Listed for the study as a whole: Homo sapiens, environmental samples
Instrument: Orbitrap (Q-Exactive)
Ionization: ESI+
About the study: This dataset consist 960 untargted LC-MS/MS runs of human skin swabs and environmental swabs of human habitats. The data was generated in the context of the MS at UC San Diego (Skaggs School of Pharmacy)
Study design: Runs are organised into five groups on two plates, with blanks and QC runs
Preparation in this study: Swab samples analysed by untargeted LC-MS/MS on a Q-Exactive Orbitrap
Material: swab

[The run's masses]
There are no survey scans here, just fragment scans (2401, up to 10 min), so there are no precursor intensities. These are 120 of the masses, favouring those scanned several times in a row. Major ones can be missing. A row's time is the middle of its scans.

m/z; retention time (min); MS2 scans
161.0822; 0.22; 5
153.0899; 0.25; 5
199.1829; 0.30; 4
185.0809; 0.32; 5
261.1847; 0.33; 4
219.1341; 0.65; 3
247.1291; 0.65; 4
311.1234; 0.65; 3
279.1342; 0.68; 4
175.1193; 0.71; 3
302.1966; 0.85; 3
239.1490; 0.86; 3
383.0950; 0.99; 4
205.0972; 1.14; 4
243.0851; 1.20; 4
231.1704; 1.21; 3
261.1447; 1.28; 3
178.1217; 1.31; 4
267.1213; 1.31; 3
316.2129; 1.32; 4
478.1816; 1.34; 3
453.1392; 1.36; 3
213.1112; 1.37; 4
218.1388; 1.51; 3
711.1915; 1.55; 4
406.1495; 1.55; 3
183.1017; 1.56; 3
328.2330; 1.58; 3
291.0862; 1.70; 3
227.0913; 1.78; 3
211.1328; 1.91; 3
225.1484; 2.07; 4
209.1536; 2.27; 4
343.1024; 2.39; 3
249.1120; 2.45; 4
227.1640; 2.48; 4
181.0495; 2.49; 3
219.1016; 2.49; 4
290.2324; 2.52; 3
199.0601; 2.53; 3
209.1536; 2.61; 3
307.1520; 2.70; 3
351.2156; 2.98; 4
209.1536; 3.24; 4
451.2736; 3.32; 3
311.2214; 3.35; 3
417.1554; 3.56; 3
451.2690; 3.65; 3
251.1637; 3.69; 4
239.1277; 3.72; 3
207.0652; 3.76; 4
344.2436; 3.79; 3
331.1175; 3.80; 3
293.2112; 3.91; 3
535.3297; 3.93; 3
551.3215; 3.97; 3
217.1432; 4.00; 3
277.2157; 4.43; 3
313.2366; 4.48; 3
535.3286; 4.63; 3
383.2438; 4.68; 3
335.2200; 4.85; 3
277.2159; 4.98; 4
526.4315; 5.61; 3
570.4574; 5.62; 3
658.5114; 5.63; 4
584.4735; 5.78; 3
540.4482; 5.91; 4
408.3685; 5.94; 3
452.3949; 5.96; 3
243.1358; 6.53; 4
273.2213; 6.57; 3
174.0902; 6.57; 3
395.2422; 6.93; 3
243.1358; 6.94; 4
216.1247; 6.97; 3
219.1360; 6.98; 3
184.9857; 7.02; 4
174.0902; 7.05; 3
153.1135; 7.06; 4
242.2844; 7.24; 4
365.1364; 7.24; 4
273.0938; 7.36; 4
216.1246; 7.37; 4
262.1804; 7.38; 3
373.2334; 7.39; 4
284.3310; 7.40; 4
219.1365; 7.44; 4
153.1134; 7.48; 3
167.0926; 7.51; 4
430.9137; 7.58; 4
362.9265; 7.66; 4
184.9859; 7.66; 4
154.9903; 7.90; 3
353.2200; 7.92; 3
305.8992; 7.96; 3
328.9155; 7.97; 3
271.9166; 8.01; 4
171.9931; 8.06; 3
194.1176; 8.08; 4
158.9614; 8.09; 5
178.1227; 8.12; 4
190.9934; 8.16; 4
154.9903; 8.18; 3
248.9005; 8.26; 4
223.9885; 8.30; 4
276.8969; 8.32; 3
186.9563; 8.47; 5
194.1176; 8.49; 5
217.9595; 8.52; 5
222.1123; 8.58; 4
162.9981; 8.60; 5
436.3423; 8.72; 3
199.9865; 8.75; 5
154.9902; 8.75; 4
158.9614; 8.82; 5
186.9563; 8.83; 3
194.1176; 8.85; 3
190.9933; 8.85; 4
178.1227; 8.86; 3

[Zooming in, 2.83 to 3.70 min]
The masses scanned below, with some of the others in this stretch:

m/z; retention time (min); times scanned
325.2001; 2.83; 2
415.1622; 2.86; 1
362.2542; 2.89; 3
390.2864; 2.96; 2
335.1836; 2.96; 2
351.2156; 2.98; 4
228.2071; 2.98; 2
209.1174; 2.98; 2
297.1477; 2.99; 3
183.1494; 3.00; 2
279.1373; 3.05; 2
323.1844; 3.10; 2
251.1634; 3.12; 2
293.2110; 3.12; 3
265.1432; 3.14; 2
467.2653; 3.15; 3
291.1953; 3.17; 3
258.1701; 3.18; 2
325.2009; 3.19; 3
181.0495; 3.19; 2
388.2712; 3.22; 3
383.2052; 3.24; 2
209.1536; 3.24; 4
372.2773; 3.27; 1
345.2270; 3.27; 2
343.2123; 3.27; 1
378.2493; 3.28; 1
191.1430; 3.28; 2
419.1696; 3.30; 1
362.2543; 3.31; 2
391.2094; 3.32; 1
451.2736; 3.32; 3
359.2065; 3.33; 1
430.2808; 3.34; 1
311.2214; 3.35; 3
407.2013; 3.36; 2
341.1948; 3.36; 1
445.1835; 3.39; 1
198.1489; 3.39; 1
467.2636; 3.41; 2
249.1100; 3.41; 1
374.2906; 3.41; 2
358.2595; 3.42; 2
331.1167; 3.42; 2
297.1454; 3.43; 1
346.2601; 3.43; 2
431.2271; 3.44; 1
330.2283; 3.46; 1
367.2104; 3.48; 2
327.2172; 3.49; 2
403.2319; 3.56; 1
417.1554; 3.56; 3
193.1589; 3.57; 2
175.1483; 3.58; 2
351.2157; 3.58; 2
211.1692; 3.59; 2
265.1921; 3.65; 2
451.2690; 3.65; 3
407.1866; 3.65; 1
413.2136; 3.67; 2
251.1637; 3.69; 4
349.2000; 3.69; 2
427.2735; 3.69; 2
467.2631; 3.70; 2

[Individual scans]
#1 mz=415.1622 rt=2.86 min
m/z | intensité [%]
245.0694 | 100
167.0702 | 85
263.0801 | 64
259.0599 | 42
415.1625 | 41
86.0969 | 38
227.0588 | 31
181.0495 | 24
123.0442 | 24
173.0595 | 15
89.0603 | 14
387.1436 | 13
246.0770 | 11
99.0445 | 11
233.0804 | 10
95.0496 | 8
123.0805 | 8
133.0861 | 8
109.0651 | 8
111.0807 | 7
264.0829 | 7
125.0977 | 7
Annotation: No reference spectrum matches. No formula scored well. Low-mass fragments fit 133.0861 C6H13O3+, 123.0442 C7H7O2+, 111.0807 C7H11O+, 109.0651 C7H9O+, 99.0445 C5H7O2+, 95.0496 C6H7O+, 89.0603 C4H9O2+, 86.0969 C5H12N+.

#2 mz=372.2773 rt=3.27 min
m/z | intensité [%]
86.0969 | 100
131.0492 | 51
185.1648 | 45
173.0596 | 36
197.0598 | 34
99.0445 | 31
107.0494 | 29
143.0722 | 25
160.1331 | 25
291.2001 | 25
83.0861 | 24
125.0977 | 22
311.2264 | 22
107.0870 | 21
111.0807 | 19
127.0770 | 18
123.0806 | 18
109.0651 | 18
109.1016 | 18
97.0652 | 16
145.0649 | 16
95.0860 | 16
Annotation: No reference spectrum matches. No formula scored well. Low-mass fragments fit 111.0807 C7H11O+, 109.1016 C8H13+, 109.0651 C7H9O+, 107.0494 C7H7O+, 99.0445 C5H7O2+, 97.0652 C6H9O+, 95.0860 C7H11+, 86.0969 C5H12N+, 83.0861 C6H11+.

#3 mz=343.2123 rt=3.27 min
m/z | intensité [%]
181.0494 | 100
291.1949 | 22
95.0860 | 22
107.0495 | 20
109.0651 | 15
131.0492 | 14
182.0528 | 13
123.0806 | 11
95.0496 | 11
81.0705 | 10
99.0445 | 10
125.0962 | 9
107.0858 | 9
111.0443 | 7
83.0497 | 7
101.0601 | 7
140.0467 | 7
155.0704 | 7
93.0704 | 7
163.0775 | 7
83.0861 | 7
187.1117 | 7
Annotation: Ion formula probably C18H31O6+. This scan alone may not settle the call.
Assigned peaks:
m/z 81.0705 C6H9+
m/z 83.0497 C5H7O+
m/z 83.0861 C6H11+
m/z 93.0704 C7H9+
m/z 95.0496 C6H7O+
m/z 95.0860 C7H11+
m/z 99.0445 C5H7O2+
m/z 101.0601 C5H9O2+
m/z 107.0495 C7H7O+
m/z 107.0858 C8H11+
m/z 109.0651 C7H9O+
m/z 111.0443 C6H7O2+
m/z 131.0492 C9H7O+
m/z 155.0704 C8H11O3+ (loss of C10H20O3)
m/z 181.0494 C9H9O4+
m/z 187.1117 C13H15O+

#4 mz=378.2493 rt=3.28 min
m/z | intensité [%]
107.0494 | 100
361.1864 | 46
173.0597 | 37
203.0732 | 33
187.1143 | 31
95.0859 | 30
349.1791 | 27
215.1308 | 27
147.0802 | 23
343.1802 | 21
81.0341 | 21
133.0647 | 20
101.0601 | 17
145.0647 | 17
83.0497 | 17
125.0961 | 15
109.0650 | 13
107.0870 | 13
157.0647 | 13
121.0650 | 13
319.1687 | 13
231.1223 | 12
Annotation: Likely formula C18H32O7 ([M+NH4]+, ion C18H36NO7+). This scan alone may not settle the call.
Assigned peaks:
m/z 81.0341 C5H5O+
m/z 83.0497 C5H7O+
m/z 95.0859 C7H11+
m/z 101.0601 C5H9O2+
m/z 107.0494 C7H7O+
m/z 109.0650 C7H9O+
m/z 121.0650 C8H9O+
m/z 133.0647 C9H9O+
m/z 145.0647 C10H9O+
m/z 147.0802 C10H11O+
m/z 157.0647 C11H9O+
m/z 173.0597 C11H9O2+
m/z 231.1223 C11H19O5+ (loss of C7H17NO2)

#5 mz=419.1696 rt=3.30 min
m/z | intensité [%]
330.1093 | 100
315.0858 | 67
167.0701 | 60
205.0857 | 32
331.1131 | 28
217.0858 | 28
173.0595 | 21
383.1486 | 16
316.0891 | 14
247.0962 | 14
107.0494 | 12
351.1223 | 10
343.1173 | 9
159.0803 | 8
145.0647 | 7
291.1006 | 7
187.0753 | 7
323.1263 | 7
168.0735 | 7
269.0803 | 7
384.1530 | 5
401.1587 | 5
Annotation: Likely syringaresinol, COc1cc(C2OCC3C(c4cc(OC)c(O)c(OC)c4)OCC23)cc(OC)c1O or a close isomer (C22H26O8, [M+H]+).
Chance of each structure for C22H26O8 [M+H]+:
syringaresinol, COc1cc(C2OCC3C(c4cc(OC)c(O)c(OC)c4)OCC23)cc(OC)c1O 0.33
other 0.67
Assigned peaks:
m/z 107.0494 C7H7O+
m/z 145.0647 C10H9O+
m/z 159.0803 C11H11O+
m/z 167.0701 C9H11O3+
m/z 173.0595 C11H9O2+
m/z 187.0753 C12H11O2+
m/z 205.0857 C12H13O3+
m/z 217.0858 C13H13O3+
m/z 247.0962 C14H15O4+ (loss of C8H12O4)
m/z 269.0803 C16H13O4+ (loss of C6H14O4)
m/z 291.1006 C19H15O3+
m/z 315.0858 C17H15O6+ (loss of C5H12O2)
m/z 323.1263 C20H19O4+
m/z 330.1093 C18H18O6+•
m/z 343.1173 C19H19O6+ (loss of C3H8O2)
m/z 351.1223 C21H19O5+
m/z 383.1486 C22H23O6+ (loss of 2 H2O)
m/z 401.1587 C22H25O7+ (loss of H2O)

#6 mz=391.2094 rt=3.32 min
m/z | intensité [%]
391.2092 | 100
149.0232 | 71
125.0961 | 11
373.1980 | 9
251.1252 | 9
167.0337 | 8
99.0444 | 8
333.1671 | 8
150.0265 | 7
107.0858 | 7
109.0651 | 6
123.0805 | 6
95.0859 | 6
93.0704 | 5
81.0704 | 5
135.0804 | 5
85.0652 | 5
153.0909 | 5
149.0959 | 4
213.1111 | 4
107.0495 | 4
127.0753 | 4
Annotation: Likely formula C20H32O6 ([M+Na]+, ion C20H32NaO6+).
Assigned peaks:
m/z 81.0704 C6H9+
m/z 85.0652 C5H9O+
m/z 93.0704 C7H9+
m/z 95.0859 C7H11+
m/z 99.0444 C5H7O2+
m/z 107.0495 C7H7O+
m/z 107.0858 C8H11+
m/z 109.0651 C7H9O+
m/z 127.0753 C7H11O2+
m/z 135.0804 C9H11O+
m/z 149.0232 C8H5O3+
m/z 149.0959 C10H13O+
m/z 153.0909 C9H13O2+
m/z 167.0337 C8H7O4+
m/z 251.1252 C12H20NaO4+ (loss of C8H12O2)
m/z 333.1671 C17H26NaO5+ (loss of C3H6O)
m/z 373.1980 C20H30NaO5+ (loss of H2O)
m/z 391.2092 C20H32NaO6+ precursor

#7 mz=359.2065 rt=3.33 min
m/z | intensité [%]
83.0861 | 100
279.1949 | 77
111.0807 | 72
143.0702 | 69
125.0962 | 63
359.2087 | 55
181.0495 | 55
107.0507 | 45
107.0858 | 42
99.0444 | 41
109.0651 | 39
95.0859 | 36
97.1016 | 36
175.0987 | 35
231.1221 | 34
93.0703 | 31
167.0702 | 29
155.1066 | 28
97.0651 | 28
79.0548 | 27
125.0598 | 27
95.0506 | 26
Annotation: Ion formula probably C18H31O7+. This ion alone may not settle the call.
Assigned peaks:
m/z 79.0548 C6H7+
m/z 83.0861 C6H11+
m/z 93.0703 C7H9+
m/z 95.0859 C7H11+
m/z 97.0651 C6H9O+
m/z 97.1016 C7H13+
m/z 99.0444 C5H7O2+
m/z 107.0858 C8H11+
m/z 109.0651 C7H9O+
m/z 111.0807 C7H11O+
m/z 125.0598 C7H9O2+
m/z 143.0702 C7H11O3+
m/z 155.1066 C9H15O2+
m/z 167.0702 C9H11O3+ (loss of C9H20O4)
m/z 181.0495 C9H9O4+
m/z 231.1221 C11H19O5+ (loss of C7H12O2)
m/z 279.1949 C17H27O3+ (loss of CH4O4)
m/z 359.2087 C18H31O7+ precursor

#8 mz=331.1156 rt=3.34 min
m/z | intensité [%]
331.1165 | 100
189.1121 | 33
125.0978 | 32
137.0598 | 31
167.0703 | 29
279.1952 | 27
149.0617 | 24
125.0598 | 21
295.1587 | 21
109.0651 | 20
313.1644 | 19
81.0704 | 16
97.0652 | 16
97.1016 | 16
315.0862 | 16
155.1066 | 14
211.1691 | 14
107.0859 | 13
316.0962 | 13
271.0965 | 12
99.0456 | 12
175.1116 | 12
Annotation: Ion formula probably C18H19O6+. This scan alone may not settle the call.
Assigned peaks:
m/z 81.0704 C6H9+
m/z 97.0652 C6H9O+
m/z 97.1016 C7H13+
m/z 107.0859 C8H11+
m/z 109.0651 C7H9O+
m/z 125.0598 C7H9O2+
m/z 137.0598 C8H9O2+ (loss of C10H10O4)
m/z 167.0703 C9H11O3+ (loss of C9H8O3)
m/z 175.1116 C12H15O+ (loss of C6H4O5)
m/z 271.0965 C16H15O4+ (loss of C2H4O2)
m/z 315.0862 C17H15O6+ (loss of CH4)
m/z 331.1165 C18H19O6+ precursor

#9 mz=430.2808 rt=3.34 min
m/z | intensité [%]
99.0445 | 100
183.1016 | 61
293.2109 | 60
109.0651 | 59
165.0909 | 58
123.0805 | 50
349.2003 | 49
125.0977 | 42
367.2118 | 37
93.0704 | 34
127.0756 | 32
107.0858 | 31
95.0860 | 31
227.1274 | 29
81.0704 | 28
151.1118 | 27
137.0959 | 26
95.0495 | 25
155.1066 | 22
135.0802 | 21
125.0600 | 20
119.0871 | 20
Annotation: Likely formula C22H36O7 ([M+NH4]+, ion C22H40NO7+). This scan alone may not settle the call.
Assigned peaks:
m/z 81.0704 C6H9+
m/z 93.0704 C7H9+
m/z 95.0495 C6H7O+
m/z 95.0860 C7H11+
m/z 99.0445 C5H7O2+
m/z 107.0858 C8H11+
m/z 109.0651 C7H9O+
m/z 125.0600 C7H9O2+
m/z 127.0756 C7H11O2+
m/z 135.0802 C9H11O+
m/z 137.0959 C9H13O+
m/z 151.1118 C10H15O+
m/z 155.1066 C9H15O2+
m/z 165.0909 C10H13O2+
m/z 183.1016 C10H15O3+
m/z 227.1274 C12H19O4+
m/z 293.2109 C18H29O3+ (loss of C4H11NO4)
m/z 349.2003 C20H29O5+
m/z 367.2118 C20H31O6+

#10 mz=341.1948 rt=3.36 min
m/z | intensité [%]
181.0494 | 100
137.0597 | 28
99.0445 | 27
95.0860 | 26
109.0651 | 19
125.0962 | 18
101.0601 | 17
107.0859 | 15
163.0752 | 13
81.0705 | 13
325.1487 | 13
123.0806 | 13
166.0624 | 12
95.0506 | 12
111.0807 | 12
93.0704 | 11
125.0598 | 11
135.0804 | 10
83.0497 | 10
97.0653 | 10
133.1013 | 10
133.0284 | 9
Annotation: Ion formula probably C18H29O6+. This scan alone may not settle the call.
Assigned peaks:
m/z 81.0705 C6H9+
m/z 83.0497 C5H7O+
m/z 93.0704 C7H9+
m/z 95.0860 C7H11+
m/z 97.0653 C6H9O+
m/z 99.0445 C5H7O2+
m/z 101.0601 C5H9O2+
m/z 107.0859 C8H11+
m/z 109.0651 C7H9O+
m/z 111.0807 C7H11O+
m/z 125.0598 C7H9O2+
m/z 133.0284 C8H5O2+
m/z 133.1013 C10H13+
m/z 135.0804 C9H11O+
m/z 137.0597 C8H9O2+
m/z 163.0752 C10H11O2+ (loss of C8H18O4)
m/z 166.0624 C9H10O3+•
m/z 181.0494 C9H9O4+ (loss of C9H20O2)

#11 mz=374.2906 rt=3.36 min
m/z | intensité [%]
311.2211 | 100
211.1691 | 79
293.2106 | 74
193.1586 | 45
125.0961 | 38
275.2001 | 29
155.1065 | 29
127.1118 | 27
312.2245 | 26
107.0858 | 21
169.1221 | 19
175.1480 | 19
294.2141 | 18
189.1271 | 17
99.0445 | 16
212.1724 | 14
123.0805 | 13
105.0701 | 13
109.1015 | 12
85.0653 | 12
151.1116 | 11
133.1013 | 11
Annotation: Ion formula probably C20H40NO5+. This scan alone may not settle the call.
Assigned peaks:
m/z 85.0653 C5H9O+
m/z 99.0445 C5H7O2+
m/z 105.0701 C8H9+
m/z 107.0858 C8H11+
m/z 109.1015 C8H13+
m/z 127.1118 C8H15O+
m/z 133.1013 C10H13+
m/z 151.1116 C10H15O+
m/z 155.1065 C9H15O2+
m/z 169.1221 C10H17O2+
m/z 175.1480 C13H19+
m/z 189.1271 C13H17O+
m/z 193.1586 C13H21O+
m/z 211.1691 C13H23O2+ (loss of C7H17NO3)
m/z 275.2001 C18H27O2+
m/z 293.2106 C18H29O3+
m/z 311.2211 C18H31O4+

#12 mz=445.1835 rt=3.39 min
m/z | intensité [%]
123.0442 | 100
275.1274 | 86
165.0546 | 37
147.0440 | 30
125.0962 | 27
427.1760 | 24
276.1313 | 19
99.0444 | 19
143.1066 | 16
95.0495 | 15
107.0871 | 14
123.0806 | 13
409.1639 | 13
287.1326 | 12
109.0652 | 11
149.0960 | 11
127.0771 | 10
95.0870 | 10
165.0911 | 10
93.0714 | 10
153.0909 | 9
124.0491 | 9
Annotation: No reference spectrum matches. No formula scored well. Neutral losses: 2 H2O to 409.1639. Low-mass fragments fit 123.0442 C7H7O2+, 109.0652 C7H9O+, 99.0444 C5H7O2+, 95.0495 C6H7O+.

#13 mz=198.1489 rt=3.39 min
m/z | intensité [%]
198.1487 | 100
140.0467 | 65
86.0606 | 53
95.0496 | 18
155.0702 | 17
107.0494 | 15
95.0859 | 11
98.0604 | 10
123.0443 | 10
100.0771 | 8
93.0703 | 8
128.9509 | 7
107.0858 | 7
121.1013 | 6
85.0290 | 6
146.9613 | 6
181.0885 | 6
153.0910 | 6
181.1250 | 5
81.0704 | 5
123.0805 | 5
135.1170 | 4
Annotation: Ion formula C11H20NO2+; adduct and structure open.
Assigned peaks:
m/z 81.0704 C6H9+ (loss of C5H11NO2)
m/z 85.0290 C4H5O2+ (loss of C7H15N)
m/z 86.0606 C4H8NO+ (loss of C7H12O)
m/z 93.0703 C7H9+ (loss of C4H11NO2)
m/z 95.0496 C6H7O+ (loss of C5H13NO)
m/z 95.0859 C7H11+ (loss of C4H9NO2)
m/z 98.0604 C5H8NO+ (loss of C6H12O)
m/z 107.0494 C7H7O+
m/z 107.0858 C8H11+ (loss of C3H9NO2)
m/z 121.1013 C9H13+ (loss of C2H7NO2)
m/z 135.1170 C10H15+ (loss of CH5NO2)
m/z 153.0910 C9H13O2+ (loss of C2H7N)
m/z 198.1487 C11H20NO2+ precursor

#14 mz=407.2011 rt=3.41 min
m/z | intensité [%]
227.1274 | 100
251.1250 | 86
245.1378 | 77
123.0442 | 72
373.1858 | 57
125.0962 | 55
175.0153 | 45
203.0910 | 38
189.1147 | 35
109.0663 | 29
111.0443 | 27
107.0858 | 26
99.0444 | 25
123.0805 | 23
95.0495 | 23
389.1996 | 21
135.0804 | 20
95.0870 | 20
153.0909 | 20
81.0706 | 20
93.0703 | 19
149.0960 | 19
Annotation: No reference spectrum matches. No formula scored well. Low-mass fragments fit 123.0442 C7H7O2+, 111.0443 C6H7O2+, 107.0858 C8H11+, 99.0444 C5H7O2+, 95.0495 C6H7O+, 93.0703 C7H9+, 81.0706 C6H9+.

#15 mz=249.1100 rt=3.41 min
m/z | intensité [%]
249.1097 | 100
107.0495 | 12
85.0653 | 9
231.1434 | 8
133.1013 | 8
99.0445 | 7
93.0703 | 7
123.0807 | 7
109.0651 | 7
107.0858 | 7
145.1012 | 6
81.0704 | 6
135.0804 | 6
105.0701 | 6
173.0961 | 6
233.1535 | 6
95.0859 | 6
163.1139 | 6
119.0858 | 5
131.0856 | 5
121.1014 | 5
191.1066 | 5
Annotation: Likely formula C12H18O4 ([M+Na]+, ion C12H18NaO4+). This scan alone may not settle the call.
Assigned peaks:
m/z 81.0704 C6H9+ (loss of C6H9NaO4)
m/z 85.0653 C5H9O+ (loss of C7H9NaO3)
m/z 93.0703 C7H9+ (loss of C5H9NaO4)
m/z 95.0859 C7H11+ (loss of C5H7NaO4)
m/z 99.0445 C5H7O2+ (loss of C7H11NaO2)
m/z 105.0701 C8H9+ (loss of C4H9NaO4)
m/z 107.0495 C7H7O+ (loss of C5H11NaO3)
m/z 107.0858 C8H11+ (loss of C4H7NaO4)
m/z 109.0651 C7H9O+ (loss of C5H9NaO3)
m/z 119.0858 C9H11+ (loss of C3H7NaO4)
m/z 121.1014 C9H13+ (loss of C3H5NaO4)
m/z 131.0856 C10H11+
m/z 133.1013 C10H13+ (loss of C2H5NaO4)
m/z 135.0804 C9H11O+ (loss of C3H7NaO3)
m/z 145.1012 C11H13+
m/z 173.0961 C12H13O+
m/z 191.1066 C12H15O2+
m/z 249.1097 C12H18NaO4+ precursor

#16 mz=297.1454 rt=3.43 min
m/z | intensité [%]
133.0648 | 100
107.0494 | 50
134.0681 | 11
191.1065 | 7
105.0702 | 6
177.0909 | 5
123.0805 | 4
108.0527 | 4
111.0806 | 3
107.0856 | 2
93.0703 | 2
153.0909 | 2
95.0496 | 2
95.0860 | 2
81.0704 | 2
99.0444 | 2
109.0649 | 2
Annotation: Ion formula probably C17H22NaO3+. This ion alone may not settle the call.
Assigned peaks:
m/z 105.0702 C8H9+ (loss of C9H13NaO3)
m/z 107.0494 C7H7O+ (loss of C10H15NaO2)
m/z 133.0648 C9H9O+ (loss of C8H13NaO2)
m/z 177.0909 C11H13O2+ (loss of C6H9NaO)
m/z 191.1065 C12H15O2+ (loss of C5H7NaO)

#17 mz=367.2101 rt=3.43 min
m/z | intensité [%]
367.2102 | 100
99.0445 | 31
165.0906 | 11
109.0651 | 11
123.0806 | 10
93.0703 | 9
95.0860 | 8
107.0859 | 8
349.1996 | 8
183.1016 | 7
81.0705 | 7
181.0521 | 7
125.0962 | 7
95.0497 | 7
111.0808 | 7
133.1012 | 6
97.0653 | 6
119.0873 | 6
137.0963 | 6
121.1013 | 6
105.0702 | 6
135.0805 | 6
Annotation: Likely formula C18H32O6 ([M+Na]+, ion C18H32NaO6+). This ion alone may not settle the call.
Assigned peaks:
m/z 81.0705 C6H9+
m/z 93.0703 C7H9+
m/z 95.0497 C6H7O+
m/z 95.0860 C7H11+
m/z 97.0653 C6H9O+
m/z 99.0445 C5H7O2+
m/z 105.0702 C8H9+
m/z 107.0859 C8H11+
m/z 109.0651 C7H9O+
m/z 111.0808 C7H11O+
m/z 121.1013 C9H13+
m/z 133.1012 C10H13+
m/z 135.0805 C9H11O+
m/z 137.0963 C9H13O+
m/z 165.0906 C10H13O2+
m/z 183.1016 C10H15O3+ (loss of C8H17NaO3)
m/z 349.1996 C18H30NaO5+ (loss of H2O)
m/z 367.2102 C18H32NaO6+ precursor

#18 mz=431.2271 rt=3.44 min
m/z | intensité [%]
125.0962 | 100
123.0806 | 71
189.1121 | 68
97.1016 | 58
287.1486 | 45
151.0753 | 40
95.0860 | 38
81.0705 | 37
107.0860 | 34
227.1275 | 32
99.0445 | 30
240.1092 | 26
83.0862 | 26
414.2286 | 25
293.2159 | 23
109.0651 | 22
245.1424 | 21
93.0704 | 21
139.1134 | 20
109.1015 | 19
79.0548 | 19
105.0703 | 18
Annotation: Ion formula probably C21H35O9+.
Assigned peaks:
m/z 79.0548 C6H7+
m/z 81.0705 C6H9+
m/z 83.0862 C6H11+
m/z 93.0704 C7H9+
m/z 95.0860 C7H11+
m/z 97.1016 C7H13+
m/z 99.0445 C5H7O2+
m/z 105.0703 C8H9+
m/z 107.0860 C8H11+
m/z 109.0651 C7H9O+
m/z 109.1015 C8H13+
m/z 151.0753 C9H11O2+
m/z 189.1121 C9H17O4+
m/z 227.1275 C12H19O4+
m/z 287.1486 C14H23O6+ (loss of C7H12O3)

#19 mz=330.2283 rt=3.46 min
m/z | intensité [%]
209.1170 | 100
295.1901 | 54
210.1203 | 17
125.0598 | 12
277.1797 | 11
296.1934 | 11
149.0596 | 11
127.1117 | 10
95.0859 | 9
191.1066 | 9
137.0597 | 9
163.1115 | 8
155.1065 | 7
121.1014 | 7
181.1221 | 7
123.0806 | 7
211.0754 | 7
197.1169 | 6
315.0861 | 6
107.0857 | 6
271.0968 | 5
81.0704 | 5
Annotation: Likely formula C17H28O5 ([M+NH4]+, ion C17H32NO5+). Some main peaks are unassigned, so the spectrum may be mixed.

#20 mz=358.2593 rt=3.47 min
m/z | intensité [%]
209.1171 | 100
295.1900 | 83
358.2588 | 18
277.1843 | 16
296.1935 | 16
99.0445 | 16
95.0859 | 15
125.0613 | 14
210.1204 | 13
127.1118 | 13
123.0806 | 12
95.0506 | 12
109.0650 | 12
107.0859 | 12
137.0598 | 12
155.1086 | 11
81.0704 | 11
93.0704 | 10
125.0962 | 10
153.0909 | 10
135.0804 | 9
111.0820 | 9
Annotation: Likely formula C19H32O5 ([M+NH4]+, ion C19H36NO5+). This scan alone may not settle the call.
Assigned peaks:
m/z 81.0704 C6H9+
m/z 93.0704 C7H9+
m/z 95.0859 C7H11+
m/z 99.0445 C5H7O2+
m/z 107.0859 C8H11+
m/z 109.0650 C7H9O+
m/z 127.1118 C8H15O+
m/z 135.0804 C9H11O+
m/z 137.0598 C8H9O2+
m/z 153.0909 C9H13O2+
m/z 295.1900 C17H27O4+
m/z 358.2588 C19H36NO5+ precursor

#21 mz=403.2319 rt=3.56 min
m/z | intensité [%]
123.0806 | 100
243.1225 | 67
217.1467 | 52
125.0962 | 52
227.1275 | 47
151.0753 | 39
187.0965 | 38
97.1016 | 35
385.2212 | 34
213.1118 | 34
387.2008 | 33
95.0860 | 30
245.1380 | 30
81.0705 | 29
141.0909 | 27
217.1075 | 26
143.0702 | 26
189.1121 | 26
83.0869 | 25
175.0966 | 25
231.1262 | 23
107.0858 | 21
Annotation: Ion formula probably C20H35O8+. This scan alone may not settle the call.
Assigned peaks:
m/z 81.0705 C6H9+
m/z 95.0860 C7H11+
m/z 97.1016 C7H13+
m/z 107.0858 C8H11+
m/z 141.0909 C8H13O2+
m/z 143.0702 C7H11O3+
m/z 151.0753 C9H11O2+
m/z 175.0966 C8H15O4+
m/z 187.0965 C9H15O4+
m/z 189.1121 C9H17O4+
m/z 213.1118 C11H17O4+ (loss of C9H18O4)
m/z 217.1075 C10H17O5+ (loss of C10H18O3)
m/z 227.1275 C12H19O4+ (loss of C8H16O4)
m/z 243.1225 C12H19O5+ (loss of C8H16O3)
m/z 245.1380 C12H21O5+ (loss of C8H14O3)
m/z 385.2212 C20H33O7+ (loss of H2O)
m/z 387.2008 C19H31O8+ (loss of CH4)

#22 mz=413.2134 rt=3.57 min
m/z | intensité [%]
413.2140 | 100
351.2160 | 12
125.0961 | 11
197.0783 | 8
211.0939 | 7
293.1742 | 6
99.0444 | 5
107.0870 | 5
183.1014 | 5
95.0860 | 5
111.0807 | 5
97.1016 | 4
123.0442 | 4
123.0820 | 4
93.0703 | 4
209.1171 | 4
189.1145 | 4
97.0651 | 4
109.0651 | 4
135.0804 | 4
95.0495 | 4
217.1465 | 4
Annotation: Likely formula C19H34O8 ([M+Na]+, ion C19H34NaO8+). This ion alone may not settle the call.
Assigned peaks:
m/z 93.0703 C7H9+
m/z 95.0495 C6H7O+
m/z 95.0860 C7H11+
m/z 97.0651 C6H9O+
m/z 97.1016 C7H13+
m/z 99.0444 C5H7O2+
m/z 109.0651 C7H9O+
m/z 111.0807 C7H11O+
m/z 123.0442 C7H7O2+
m/z 135.0804 C9H11O+
m/z 183.1014 C10H15O3+
m/z 197.0783 C8H14NaO4+
m/z 209.1171 C12H17O3+
m/z 211.0939 C9H16NaO4+
m/z 293.1742 C17H25O4+
m/z 351.2160 C18H32NaO5+ (loss of CH2O3)
m/z 413.2140 C19H34NaO8+ precursor

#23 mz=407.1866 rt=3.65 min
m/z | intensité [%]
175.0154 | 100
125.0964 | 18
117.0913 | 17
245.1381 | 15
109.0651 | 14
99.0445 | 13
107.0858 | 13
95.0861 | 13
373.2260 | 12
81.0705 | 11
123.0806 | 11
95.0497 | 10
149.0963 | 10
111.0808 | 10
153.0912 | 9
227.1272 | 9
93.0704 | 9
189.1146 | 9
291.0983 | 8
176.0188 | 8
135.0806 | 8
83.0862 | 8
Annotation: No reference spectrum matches. No formula scored well. Low-mass fragments fit 149.0963 C10H13O+, 135.0806 C9H11O+, 117.0913 C6H13O2+, 111.0808 C7H11O+, 109.0651 C7H9O+, 107.0858 C8H11+, 99.0445 C5H7O2+, 95.0861 C7H11+, 95.0497 C6H7O+, 93.0704 C7H9+, 83.0862 C6H11+, 81.0705 C6H9+.

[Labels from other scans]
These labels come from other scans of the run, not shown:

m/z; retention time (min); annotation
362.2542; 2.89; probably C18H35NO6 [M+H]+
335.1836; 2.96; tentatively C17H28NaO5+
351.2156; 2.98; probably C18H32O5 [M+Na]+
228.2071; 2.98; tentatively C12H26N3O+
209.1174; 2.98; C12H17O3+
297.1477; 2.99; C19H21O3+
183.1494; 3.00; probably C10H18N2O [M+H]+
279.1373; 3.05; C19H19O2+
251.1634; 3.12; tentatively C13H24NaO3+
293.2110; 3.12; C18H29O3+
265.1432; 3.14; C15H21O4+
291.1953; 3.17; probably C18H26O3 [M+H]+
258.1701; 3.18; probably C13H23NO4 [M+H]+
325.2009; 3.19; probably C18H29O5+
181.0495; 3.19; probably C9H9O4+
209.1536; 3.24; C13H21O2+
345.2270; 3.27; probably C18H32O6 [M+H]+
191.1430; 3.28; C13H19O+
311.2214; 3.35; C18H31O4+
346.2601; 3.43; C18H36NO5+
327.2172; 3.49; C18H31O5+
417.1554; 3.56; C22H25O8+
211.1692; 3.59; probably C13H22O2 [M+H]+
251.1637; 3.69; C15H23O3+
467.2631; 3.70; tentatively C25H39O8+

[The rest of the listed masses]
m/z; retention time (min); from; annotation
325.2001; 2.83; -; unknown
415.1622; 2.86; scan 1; unknown
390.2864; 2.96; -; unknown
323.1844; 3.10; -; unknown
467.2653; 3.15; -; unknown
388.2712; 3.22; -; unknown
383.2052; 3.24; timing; probably [M+Na]+ of the molecule that gives 378.2493 (C18H32O7)
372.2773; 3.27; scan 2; unknown
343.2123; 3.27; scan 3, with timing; probably [M+H-H2O]+ of the molecule that gives 378.2493 (C18H32O7)
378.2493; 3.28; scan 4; probably C18H32O7 [M+NH4]+
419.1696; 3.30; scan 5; likely syringaresinol or an isomer, C22H26O8 [M+H]+
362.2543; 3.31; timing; probably [M+NH4]+ of the molecule that gives 345.2270 (C18H32O6)
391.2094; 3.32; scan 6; probably C20H32O6 [M+Na]+
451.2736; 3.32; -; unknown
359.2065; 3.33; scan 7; tentatively C18H31O7+
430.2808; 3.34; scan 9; probably C22H36O7 [M+NH4]+
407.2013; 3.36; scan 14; unknown
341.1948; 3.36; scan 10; tentatively C18H29O6+
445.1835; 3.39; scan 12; unknown
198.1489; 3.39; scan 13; C11H20NO2+
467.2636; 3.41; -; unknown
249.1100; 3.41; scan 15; probably C12H18O4 [M+Na]+
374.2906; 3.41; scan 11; tentatively C20H40NO5+
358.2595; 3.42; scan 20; probably C19H32O5 [M+NH4]+
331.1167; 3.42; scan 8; tentatively C18H19O6+
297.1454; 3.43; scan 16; tentatively C17H22NaO3+
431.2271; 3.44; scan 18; tentatively C21H35O9+
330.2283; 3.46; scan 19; probably C17H28O5 [M+NH4]+ (the spectrum may be mixed)
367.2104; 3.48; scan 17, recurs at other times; probably C18H32O6 [M+Na]+ (perhaps background, or a peak's tail)
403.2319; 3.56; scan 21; tentatively C20H35O8+
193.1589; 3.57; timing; probably [M+H-H2O]+ of the molecule that gives 211.1692 (C13H22O2)
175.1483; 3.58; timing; probably [M+H-2H2O]+ of the molecule that gives 211.1692 (C13H22O2)
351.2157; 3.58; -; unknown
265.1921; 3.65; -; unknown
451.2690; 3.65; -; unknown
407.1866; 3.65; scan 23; unknown
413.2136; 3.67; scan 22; probably C19H34O8 [M+Na]+
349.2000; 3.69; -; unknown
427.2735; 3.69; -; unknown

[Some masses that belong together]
- At 3.27 min, 2 masses probably come from one molecule, C18H32O6: 345.2270 [M+H]+ and 362.2543 [M+NH4]+.
- At 3.28 min, 3 masses probably come from one molecule, C18H32O7: 378.2493 [M+NH4]+, 383.2052 [M+Na]+ and 343.2123 [M+H-H2O]+.
- At 3.59 min, 3 masses probably come from one molecule, C13H22O2: 211.1692 [M+H]+, 193.1589 [M+H-H2O]+ and 175.1483 [M+H-2H2O]+.